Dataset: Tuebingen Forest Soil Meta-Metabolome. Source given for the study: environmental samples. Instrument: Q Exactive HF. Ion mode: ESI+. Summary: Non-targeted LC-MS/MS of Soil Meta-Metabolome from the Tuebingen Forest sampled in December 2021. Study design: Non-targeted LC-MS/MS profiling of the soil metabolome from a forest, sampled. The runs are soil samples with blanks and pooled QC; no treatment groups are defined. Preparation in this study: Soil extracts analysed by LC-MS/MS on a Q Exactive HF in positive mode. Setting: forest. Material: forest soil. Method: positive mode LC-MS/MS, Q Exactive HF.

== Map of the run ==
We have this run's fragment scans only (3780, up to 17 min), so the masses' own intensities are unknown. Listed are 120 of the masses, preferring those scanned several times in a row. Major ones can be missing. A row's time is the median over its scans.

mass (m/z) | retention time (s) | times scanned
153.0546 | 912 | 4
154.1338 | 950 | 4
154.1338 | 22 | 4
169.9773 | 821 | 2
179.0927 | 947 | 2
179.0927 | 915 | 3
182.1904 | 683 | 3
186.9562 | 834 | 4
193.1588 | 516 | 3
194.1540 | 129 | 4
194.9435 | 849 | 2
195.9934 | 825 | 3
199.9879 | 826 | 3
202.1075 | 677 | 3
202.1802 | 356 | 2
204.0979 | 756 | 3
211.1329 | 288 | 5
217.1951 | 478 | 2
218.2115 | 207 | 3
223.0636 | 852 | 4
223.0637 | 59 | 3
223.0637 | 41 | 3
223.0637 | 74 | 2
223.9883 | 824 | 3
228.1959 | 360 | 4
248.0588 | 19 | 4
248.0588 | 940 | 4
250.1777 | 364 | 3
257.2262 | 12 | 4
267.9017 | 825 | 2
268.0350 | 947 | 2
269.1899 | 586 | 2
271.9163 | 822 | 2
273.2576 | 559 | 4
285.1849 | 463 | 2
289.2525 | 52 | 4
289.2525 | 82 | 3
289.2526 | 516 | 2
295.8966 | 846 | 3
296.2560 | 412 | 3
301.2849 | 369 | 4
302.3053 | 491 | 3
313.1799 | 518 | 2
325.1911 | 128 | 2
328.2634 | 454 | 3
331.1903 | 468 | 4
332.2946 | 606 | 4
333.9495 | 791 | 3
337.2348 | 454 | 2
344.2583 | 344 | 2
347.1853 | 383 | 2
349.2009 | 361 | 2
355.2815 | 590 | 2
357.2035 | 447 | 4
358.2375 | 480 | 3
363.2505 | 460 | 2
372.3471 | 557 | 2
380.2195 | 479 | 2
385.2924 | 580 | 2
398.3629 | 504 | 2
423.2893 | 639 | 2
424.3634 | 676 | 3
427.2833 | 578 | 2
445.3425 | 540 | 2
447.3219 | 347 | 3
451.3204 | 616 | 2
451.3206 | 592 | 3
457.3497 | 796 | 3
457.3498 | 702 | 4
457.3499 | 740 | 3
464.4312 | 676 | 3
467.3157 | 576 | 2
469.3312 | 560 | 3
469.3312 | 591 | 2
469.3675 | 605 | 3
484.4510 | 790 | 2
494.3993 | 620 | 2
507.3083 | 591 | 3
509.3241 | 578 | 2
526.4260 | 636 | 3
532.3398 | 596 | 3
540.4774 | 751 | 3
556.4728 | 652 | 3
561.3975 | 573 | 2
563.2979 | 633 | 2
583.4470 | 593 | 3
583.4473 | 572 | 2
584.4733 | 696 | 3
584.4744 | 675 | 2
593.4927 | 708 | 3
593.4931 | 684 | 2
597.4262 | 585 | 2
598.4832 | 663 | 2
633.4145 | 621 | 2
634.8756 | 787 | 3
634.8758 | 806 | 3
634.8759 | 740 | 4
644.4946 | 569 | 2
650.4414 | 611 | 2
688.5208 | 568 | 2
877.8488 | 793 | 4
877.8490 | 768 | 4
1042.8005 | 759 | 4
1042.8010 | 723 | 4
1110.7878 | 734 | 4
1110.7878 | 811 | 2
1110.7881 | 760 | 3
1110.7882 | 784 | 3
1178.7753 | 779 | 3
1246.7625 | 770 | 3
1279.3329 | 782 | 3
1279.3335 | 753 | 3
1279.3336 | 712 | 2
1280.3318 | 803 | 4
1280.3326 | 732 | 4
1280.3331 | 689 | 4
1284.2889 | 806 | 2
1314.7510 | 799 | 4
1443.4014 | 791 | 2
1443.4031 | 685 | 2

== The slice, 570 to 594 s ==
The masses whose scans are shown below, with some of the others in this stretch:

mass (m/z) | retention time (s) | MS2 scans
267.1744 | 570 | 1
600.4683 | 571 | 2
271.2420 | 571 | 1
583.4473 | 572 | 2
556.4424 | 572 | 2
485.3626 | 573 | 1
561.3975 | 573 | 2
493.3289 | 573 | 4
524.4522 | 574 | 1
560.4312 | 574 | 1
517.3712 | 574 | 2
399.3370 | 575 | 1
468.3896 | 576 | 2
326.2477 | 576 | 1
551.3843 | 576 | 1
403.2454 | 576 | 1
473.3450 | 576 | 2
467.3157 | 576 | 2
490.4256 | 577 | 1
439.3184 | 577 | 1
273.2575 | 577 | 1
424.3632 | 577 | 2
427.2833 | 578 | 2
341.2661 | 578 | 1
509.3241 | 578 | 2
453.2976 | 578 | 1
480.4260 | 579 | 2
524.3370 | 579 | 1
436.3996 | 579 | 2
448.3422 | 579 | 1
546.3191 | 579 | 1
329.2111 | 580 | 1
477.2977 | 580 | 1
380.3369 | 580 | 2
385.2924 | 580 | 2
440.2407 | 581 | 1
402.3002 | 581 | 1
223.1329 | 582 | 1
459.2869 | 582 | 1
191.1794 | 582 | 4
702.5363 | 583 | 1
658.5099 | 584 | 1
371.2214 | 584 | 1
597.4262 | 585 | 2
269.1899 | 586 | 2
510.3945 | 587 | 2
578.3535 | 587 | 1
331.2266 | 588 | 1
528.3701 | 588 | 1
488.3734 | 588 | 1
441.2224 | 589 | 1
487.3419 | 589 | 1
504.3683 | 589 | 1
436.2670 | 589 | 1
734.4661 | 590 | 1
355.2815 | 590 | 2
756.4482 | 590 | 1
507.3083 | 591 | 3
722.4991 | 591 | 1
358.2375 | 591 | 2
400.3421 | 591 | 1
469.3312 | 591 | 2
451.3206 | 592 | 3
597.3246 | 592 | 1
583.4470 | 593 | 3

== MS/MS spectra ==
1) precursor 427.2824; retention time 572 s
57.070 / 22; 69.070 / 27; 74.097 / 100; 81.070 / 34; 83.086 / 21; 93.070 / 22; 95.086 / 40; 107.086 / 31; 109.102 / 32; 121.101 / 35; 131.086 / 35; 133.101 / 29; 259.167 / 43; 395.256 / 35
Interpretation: Best ion formula, uncertain: C25H40NaO4+. This ion alone may not settle the call. (p = 0.66).
Fragment ions: 395.256 C24H36NaO3+ (CH4O lost); 259.167 C15H24NaO2+; 131.086 C10H11+; 109.102 C8H13+; 107.086 C8H11+; 95.086 C7H11+; 93.070 C7H9+; 83.086 C6H11+; 81.070 C6H9+; 69.070 C5H9+; 57.070 C4H9+

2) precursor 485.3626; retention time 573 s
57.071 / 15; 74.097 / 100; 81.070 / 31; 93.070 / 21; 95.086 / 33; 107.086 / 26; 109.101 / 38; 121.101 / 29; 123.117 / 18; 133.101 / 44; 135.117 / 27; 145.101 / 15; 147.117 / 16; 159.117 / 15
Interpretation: The ion is C31H49O4+. (p = 1.00).
Fragment ions: 159.117 C12H15+; 147.117 C11H15+; 145.101 C11H13+; 135.117 C10H15+; 123.117 C9H15+; 109.101 C8H13+; 107.086 C8H11+; 95.086 C7H11+; 93.070 C7H9+; 81.070 C6H9+; 57.071 C4H9+

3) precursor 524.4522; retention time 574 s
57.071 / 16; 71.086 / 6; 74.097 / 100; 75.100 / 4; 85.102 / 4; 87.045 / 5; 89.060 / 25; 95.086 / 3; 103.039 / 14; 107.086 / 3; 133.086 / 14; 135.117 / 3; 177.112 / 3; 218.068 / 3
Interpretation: Best ion formula, uncertain: C28H62NO7+. A better scan would help confirm this. (p = 0.90).
Fragment ions: 103.039 C4H7O3+; 87.045 C4H7O2+; 71.086 C5H11+; 57.071 C4H9+

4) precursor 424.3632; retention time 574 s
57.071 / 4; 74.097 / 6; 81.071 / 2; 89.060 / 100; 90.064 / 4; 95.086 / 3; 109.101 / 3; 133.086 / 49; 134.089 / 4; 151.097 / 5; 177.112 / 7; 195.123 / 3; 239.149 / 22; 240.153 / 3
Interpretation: Likely Laureth-5, CCCCCCCCCCCCOCCOCCOCCOCCOCCO or a close isomer (C22H46O6, [M+NH4]+). (p = 0.77). Class: Organooxygen compounds.
Fragment ions: 239.149 C10H23O6+; 151.097 C6H15O4+

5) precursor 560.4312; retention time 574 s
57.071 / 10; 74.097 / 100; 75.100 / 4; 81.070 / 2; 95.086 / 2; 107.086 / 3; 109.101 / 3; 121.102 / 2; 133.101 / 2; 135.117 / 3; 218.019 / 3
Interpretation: Best ion formula, uncertain: C34H58NO5+. (p = 0.51).
Fragment ions: 74.097 C4H12N+; 57.071 C4H9+

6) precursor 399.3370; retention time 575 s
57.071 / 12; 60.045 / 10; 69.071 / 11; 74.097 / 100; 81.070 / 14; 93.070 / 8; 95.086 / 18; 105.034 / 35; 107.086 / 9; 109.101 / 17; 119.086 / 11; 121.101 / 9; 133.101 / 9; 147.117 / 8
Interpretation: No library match. No confident formula. Small ions: 147.117 C11H15+, 119.086 C9H11+, 109.101 C8H13+, 107.086 C8H11+, 95.086 C7H11+, 93.070 C7H9+.

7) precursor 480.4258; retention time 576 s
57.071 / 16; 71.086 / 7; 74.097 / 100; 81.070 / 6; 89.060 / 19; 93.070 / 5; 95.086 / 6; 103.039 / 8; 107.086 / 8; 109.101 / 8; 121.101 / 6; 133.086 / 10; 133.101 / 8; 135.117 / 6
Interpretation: Best ion formula, uncertain: C26H58NO6+. (p = 0.85). Class: Organooxygen compounds. A better scan would help confirm this.
Fragment ions: 135.117 C10H15+; 109.101 C8H13+; 107.086 C8H11+; 103.039 C4H7O3+; 95.086 C7H11+; 93.070 C7H9+; 81.070 C6H9+; 71.086 C5H11+; 57.071 C4H9+

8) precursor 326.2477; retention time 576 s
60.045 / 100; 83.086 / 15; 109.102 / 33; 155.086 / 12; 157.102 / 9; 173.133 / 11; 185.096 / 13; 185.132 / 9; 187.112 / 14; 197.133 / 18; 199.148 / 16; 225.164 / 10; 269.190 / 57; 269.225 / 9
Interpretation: Likely formula C22H31NO ([M+H]+, ion C22H32NO+). (p = 0.70).
Fragment ions: 269.190 C19H25O+ (C3H7N lost); 225.164 C17H21+; 199.148 C15H19+; 197.133 C15H17+; 187.112 C13H15O+; 185.132 C14H17+; 185.096 C13H13O+; 173.133 C13H17+; 157.102 C12H13+; 155.086 C12H11+; 109.102 C8H13+; 83.086 C6H11+; 60.045 C2H6NO+

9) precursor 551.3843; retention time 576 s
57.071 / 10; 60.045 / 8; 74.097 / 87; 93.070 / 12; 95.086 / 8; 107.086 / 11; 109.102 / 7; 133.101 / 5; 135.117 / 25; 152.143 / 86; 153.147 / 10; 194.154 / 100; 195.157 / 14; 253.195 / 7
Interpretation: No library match. No confident formula. Small ions: 152.143 C10H18N+, 135.117 C10H15+, 109.102 C8H13+, 107.086 C8H11+, 95.086 C7H11+, 93.070 C7H9+.

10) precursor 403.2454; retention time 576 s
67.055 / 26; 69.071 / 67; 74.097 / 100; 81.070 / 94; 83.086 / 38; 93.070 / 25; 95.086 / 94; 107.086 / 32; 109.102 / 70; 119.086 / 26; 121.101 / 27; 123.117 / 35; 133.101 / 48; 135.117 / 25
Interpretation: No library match. No confident formula. Small ions: 135.117 C10H15+, 123.117 C9H15+, 119.086 C9H11+, 109.102 C8H13+, 107.086 C8H11+, 95.086 C7H11+, 93.070 C7H9+, 83.086 C6H11+, 81.070 C6H9+.

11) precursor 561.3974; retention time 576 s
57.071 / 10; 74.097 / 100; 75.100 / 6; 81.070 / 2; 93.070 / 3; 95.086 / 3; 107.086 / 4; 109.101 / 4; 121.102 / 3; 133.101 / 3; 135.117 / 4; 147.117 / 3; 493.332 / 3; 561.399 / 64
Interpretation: Best ion formula, uncertain: C28H58NaO9+. This ion alone may not settle the call. Much of the strong signal is not assigned to this ion.

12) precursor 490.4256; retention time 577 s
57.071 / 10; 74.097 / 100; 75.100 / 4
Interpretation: The ion is C31H56NO3+. (p = 0.93).
Fragment ions: 57.071 C4H9+

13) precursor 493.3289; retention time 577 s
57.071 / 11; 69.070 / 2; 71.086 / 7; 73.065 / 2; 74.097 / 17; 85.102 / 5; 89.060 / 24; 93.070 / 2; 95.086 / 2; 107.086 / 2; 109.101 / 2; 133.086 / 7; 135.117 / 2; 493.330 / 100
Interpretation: Likely formula C30H46O4 ([M+Na]+, ion C30H46NaO4+). (p = 0.94).
Fragment ions: 493.330 C30H46NaO4+ precursor; 135.117 C10H15+; 109.101 C8H13+; 107.086 C8H11+; 95.086 C7H11+; 93.070 C7H9+; 85.102 C6H13+; 73.065 C4H9O+; 71.086 C5H11+; 69.070 C5H9+; 57.071 C4H9+

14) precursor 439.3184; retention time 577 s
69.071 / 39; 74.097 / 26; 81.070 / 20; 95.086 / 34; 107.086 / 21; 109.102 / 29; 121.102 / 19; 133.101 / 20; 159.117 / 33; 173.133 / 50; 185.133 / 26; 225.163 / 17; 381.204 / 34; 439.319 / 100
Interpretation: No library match. No confident formula. Small ions: 173.133 C13H17+, 159.117 C12H15+, 109.102 C8H13+, 107.086 C8H11+, 95.086 C7H11+, 81.070 C6H9+.

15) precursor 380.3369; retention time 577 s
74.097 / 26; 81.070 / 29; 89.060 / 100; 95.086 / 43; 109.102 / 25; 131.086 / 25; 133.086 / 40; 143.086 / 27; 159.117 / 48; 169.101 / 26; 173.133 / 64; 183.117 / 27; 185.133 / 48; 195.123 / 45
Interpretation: Best ion formula, uncertain: C20H46NO5+. A better scan would help confirm this. (p = 0.74).
Fragment ions: 195.123 C8H19O5+; 173.133 C13H17+; 159.117 C12H15+; 131.086 C10H11+; 109.102 C8H13+; 95.086 C7H11+; 81.070 C6H9+

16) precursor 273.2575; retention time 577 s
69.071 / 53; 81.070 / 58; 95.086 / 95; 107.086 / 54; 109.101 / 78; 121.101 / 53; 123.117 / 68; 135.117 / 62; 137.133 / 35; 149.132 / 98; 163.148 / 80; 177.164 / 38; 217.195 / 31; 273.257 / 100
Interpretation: The ion is C20H33+. (p = 1.00).
Fragment ions: 273.257 C20H33+ precursor; 217.195 C16H25+ (C4H8 lost); 177.164 C13H21+ (C7H12 lost); 163.148 C12H19+; 149.132 C11H17+; 137.133 C10H17+; 135.117 C10H15+; 123.117 C9H15+; 109.101 C8H13+; 107.086 C8H11+; 95.086 C7H11+; 81.070 C6H9+; 69.071 C5H9+

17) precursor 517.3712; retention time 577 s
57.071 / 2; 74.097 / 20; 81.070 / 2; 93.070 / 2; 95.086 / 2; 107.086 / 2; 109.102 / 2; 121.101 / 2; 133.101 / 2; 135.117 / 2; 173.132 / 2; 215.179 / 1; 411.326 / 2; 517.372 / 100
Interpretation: Best ion formula, uncertain: C26H54NaO8+. This ion alone may not settle the call.

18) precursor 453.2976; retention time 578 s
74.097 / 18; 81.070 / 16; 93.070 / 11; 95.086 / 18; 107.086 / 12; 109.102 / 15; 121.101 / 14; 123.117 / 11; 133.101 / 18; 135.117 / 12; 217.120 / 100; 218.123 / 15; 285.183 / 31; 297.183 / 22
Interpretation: Likely formula C27H42O4 ([M+Na]+, ion C27H42NaO4+). This ion alone may not settle the call. (p = 0.87).
Fragment ions: 297.183 C18H26NaO2+; 285.183 C17H26NaO2+; 217.120 C12H18NaO2+; 135.117 C10H15+; 123.117 C9H15+; 109.102 C8H13+; 107.086 C8H11+; 95.086 C7H11+; 93.070 C7H9+; 81.070 C6H9+

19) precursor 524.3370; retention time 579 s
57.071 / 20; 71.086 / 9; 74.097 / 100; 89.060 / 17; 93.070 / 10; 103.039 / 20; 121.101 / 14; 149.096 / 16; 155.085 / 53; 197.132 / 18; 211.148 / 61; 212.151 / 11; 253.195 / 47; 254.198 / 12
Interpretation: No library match. No confident formula. Small ions: 155.085 C12H11+, 149.096 C10H13O+, 103.039 C4H7O3+, 93.070 C7H9+, 89.060 C4H9O2+. Possible markers: 89.060 (polyethylene glycol unit).

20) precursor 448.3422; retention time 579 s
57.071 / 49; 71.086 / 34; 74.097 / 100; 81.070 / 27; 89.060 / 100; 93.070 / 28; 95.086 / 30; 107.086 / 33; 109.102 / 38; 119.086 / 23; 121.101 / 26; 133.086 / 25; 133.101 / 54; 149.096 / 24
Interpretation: Appears at about the same time as scan 18, and together they fit one molecule, C27H42O4, as [M+Na]+ there and [M+NH4]+ here. The ion is then C27H46NO4+.
Fragment ions: 149.096 C10H13O+; 119.086 C9H11+; 109.102 C8H13+; 107.086 C8H11+; 95.086 C7H11+; 93.070 C7H9+; 81.070 C6H9+; 71.086 C5H11+; 57.071 C4H9+

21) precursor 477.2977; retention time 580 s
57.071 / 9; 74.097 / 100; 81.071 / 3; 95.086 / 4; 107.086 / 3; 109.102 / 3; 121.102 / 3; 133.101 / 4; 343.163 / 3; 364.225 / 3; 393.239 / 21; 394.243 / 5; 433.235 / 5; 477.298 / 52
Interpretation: Best ion formula, uncertain: C29H42NaO4+. This ion alone may not settle the call. Much of the strong signal is not assigned to this ion.

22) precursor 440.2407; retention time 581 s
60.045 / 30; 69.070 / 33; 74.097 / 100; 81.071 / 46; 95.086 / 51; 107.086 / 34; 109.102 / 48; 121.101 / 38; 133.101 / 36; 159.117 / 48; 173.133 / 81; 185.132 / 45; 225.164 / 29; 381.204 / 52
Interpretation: The ion is C24H35NNaO5+. This ion alone may not settle the call. (p = 0.95).
Fragment ions: 381.204 C22H30NaO4+ (C2H5NO lost); 225.164 C17H21+; 185.132 C14H17+; 173.133 C13H17+; 159.117 C12H15+; 109.102 C8H13+; 107.086 C8H11+; 95.086 C7H11+; 81.071 C6H9+; 74.097 C4H12N+; 69.070 C5H9+; 60.045 C2H6NO+

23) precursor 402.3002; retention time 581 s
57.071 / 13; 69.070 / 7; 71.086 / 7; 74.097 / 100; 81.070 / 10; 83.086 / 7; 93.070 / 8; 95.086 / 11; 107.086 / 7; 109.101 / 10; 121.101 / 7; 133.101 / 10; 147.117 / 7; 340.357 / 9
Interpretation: The ion is C25H40NO3+. (p = 1.00).
Fragment ions: 147.117 C11H15+; 109.101 C8H13+; 107.086 C8H11+; 95.086 C7H11+; 93.070 C7H9+; 83.086 C6H11+; 81.070 C6H9+; 71.086 C5H11+; 69.070 C5H9+; 57.071 C4H9+

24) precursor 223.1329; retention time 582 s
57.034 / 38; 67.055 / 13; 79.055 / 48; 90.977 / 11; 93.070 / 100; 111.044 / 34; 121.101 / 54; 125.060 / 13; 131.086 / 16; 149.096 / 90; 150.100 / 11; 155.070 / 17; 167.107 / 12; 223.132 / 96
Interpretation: The ion is C13H19O3+. (p = 1.00).
Fragment ions: 223.132 C13H19O3+ precursor; 167.107 C10H15O2+ (C3H4O lost); 155.070 C8H11O3+ (C5H8 lost); 149.096 C10H13O+ (C3H6O2 lost); 131.086 C10H11+ (C3H8O3 lost); 125.060 C7H9O2+ (C6H10O lost); 111.044 C6H7O2+; 93.070 C7H9+; 79.055 C6H7+; 67.055 C5H7+; 57.034 C3H5O+

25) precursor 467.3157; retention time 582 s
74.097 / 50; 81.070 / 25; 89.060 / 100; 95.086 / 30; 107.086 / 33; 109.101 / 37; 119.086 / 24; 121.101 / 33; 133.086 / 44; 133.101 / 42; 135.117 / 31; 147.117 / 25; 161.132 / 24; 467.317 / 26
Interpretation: The ion is C30H43O4+. (p = 0.96).
Fragment ions: 467.317 C30H43O4+ precursor; 161.132 C12H17+; 147.117 C11H15+; 135.117 C10H15+; 119.086 C9H11+; 109.101 C8H13+; 107.086 C8H11+; 95.086 C7H11+; 81.070 C6H9+

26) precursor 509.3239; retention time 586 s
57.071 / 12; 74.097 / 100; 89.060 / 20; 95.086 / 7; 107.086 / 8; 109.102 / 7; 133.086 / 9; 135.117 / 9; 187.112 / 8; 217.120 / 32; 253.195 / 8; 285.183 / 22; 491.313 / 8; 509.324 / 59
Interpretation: The ion is C30H46NaO5+. This ion alone may not settle the call.

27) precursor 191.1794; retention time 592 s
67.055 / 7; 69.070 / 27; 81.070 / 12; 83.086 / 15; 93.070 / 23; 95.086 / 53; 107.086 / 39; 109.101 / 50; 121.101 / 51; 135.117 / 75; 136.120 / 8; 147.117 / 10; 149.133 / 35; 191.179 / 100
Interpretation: The ion is C14H23+. (p = 1.00).
Fragment ions: 191.179 C14H23+ precursor; 149.133 C11H17+ (C3H6 lost); 147.117 C11H15+ (C3H8 lost); 135.117 C10H15+ (C4H8 lost); 109.101 C8H13+ (C6H10 lost); 107.086 C8H11+ (C6H12 lost); 95.086 C7H11+ (C7H12 lost); 93.070 C7H9+ (C7H14 lost); 83.086 C6H11+; 81.070 C6H9+; 69.070 C5H9+; 67.055 C5H7+

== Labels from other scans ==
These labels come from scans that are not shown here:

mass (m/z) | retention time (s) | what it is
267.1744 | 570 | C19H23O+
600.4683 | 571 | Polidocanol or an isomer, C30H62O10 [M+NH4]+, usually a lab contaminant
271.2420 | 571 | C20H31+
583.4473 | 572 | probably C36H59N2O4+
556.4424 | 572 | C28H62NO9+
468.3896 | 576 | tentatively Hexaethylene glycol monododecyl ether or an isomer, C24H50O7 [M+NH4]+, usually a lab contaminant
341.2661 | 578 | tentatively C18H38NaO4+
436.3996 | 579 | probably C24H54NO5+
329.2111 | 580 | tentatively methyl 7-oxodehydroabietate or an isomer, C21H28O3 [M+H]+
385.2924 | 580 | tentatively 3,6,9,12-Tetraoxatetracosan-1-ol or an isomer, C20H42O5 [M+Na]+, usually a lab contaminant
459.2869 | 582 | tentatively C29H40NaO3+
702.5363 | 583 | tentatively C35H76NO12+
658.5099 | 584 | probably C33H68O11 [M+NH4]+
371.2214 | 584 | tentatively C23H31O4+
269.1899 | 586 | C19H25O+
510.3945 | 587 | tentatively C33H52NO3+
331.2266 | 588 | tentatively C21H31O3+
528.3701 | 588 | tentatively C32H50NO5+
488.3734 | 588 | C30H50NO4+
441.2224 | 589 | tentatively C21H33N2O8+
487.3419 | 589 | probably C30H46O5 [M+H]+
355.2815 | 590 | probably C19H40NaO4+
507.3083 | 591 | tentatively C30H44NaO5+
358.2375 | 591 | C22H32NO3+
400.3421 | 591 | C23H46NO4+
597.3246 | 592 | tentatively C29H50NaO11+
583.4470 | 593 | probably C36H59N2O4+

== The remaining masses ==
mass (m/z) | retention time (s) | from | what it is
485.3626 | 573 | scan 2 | C31H49O4+
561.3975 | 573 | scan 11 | tentatively C28H58NaO9+ (the spectrum may be mixed)
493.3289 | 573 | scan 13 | probably C30H46O4 [M+Na]+
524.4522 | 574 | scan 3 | tentatively C28H62NO7+
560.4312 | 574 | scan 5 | tentatively C34H58NO5+
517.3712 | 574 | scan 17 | tentatively C26H54NaO8+
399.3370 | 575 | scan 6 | unassigned
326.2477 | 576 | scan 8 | probably C22H31NO [M+H]+
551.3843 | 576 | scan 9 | unassigned
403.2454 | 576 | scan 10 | unassigned
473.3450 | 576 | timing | probably [M+Na]+ of the molecule that gives 468.3896 (tentatively Hexaethylene glycol monododecyl ether or an isomer), usually a lab contaminant
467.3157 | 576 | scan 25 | C30H43O4+
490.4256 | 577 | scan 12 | C31H56NO3+
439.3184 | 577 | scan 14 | unassigned
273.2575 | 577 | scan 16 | C20H33+
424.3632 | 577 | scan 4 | likely Laureth-5 or an isomer, C22H46O6 [M+NH4]+, usually a lab contaminant
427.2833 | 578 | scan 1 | tentatively C25H40NaO4+
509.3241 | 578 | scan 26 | probably C30H46NaO5+
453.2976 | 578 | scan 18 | probably C27H42O4 [M+Na]+
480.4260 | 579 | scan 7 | tentatively C26H58NO6+
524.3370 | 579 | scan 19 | unassigned
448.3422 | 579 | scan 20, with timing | probably [M+NH4]+ of the molecule that gives 453.2976 (C27H42O4)
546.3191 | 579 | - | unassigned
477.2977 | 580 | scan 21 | tentatively C29H42NaO4+ (the spectrum may be mixed)
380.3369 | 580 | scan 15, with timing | probably [M+NH4]+ of the molecule that gives 385.2924 (tentatively 3,6,9,12-Tetraoxatetracosan-1-ol or an isomer), usually a lab contaminant
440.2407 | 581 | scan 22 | probably C24H35NNaO5+
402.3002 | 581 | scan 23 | C25H40NO3+
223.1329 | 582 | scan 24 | C13H19O3+
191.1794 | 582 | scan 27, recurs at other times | C14H23+ (perhaps background, or a peak's tail)
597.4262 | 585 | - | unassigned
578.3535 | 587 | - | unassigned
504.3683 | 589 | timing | probably [M+NH4]+ of the molecule that gives 487.3419 (C30H46O5)
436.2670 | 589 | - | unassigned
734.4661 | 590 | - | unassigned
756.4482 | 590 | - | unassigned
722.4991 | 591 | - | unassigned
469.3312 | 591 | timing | probably [M+H-H2O]+ of the molecule that gives 487.3419 (C30H46O5)
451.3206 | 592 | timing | probably [M+H-2H2O]+ of the molecule that gives 487.3419 (C30H46O5)

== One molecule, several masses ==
- At 576 s, 2 masses probably come from one molecule, tentatively Hexaethylene glycol monododecyl ether or an isomer (C24H50O7), usually a lab contaminant: 468.3896 [M+NH4]+ and 473.3450 [M+Na]+.
- At 578 s, 2 masses probably come from one molecule, C27H42O4: 453.2976 [M+Na]+ and 448.3422 [M+NH4]+.
- At 580 s, 2 masses probably come from one molecule, tentatively 3,6,9,12-Tetraoxatetracosan-1-ol or an isomer (C20H42O5), usually a lab contaminant: 385.2924 [M+Na]+ and 380.3369 [M+NH4]+.
- At 589 s, 4 masses probably come from one molecule, C30H46O5: 487.3419 [M+H]+, 504.3683 [M+NH4]+, 469.3312 [M+H-H2O]+ and 451.3206 [M+H-2H2O]+.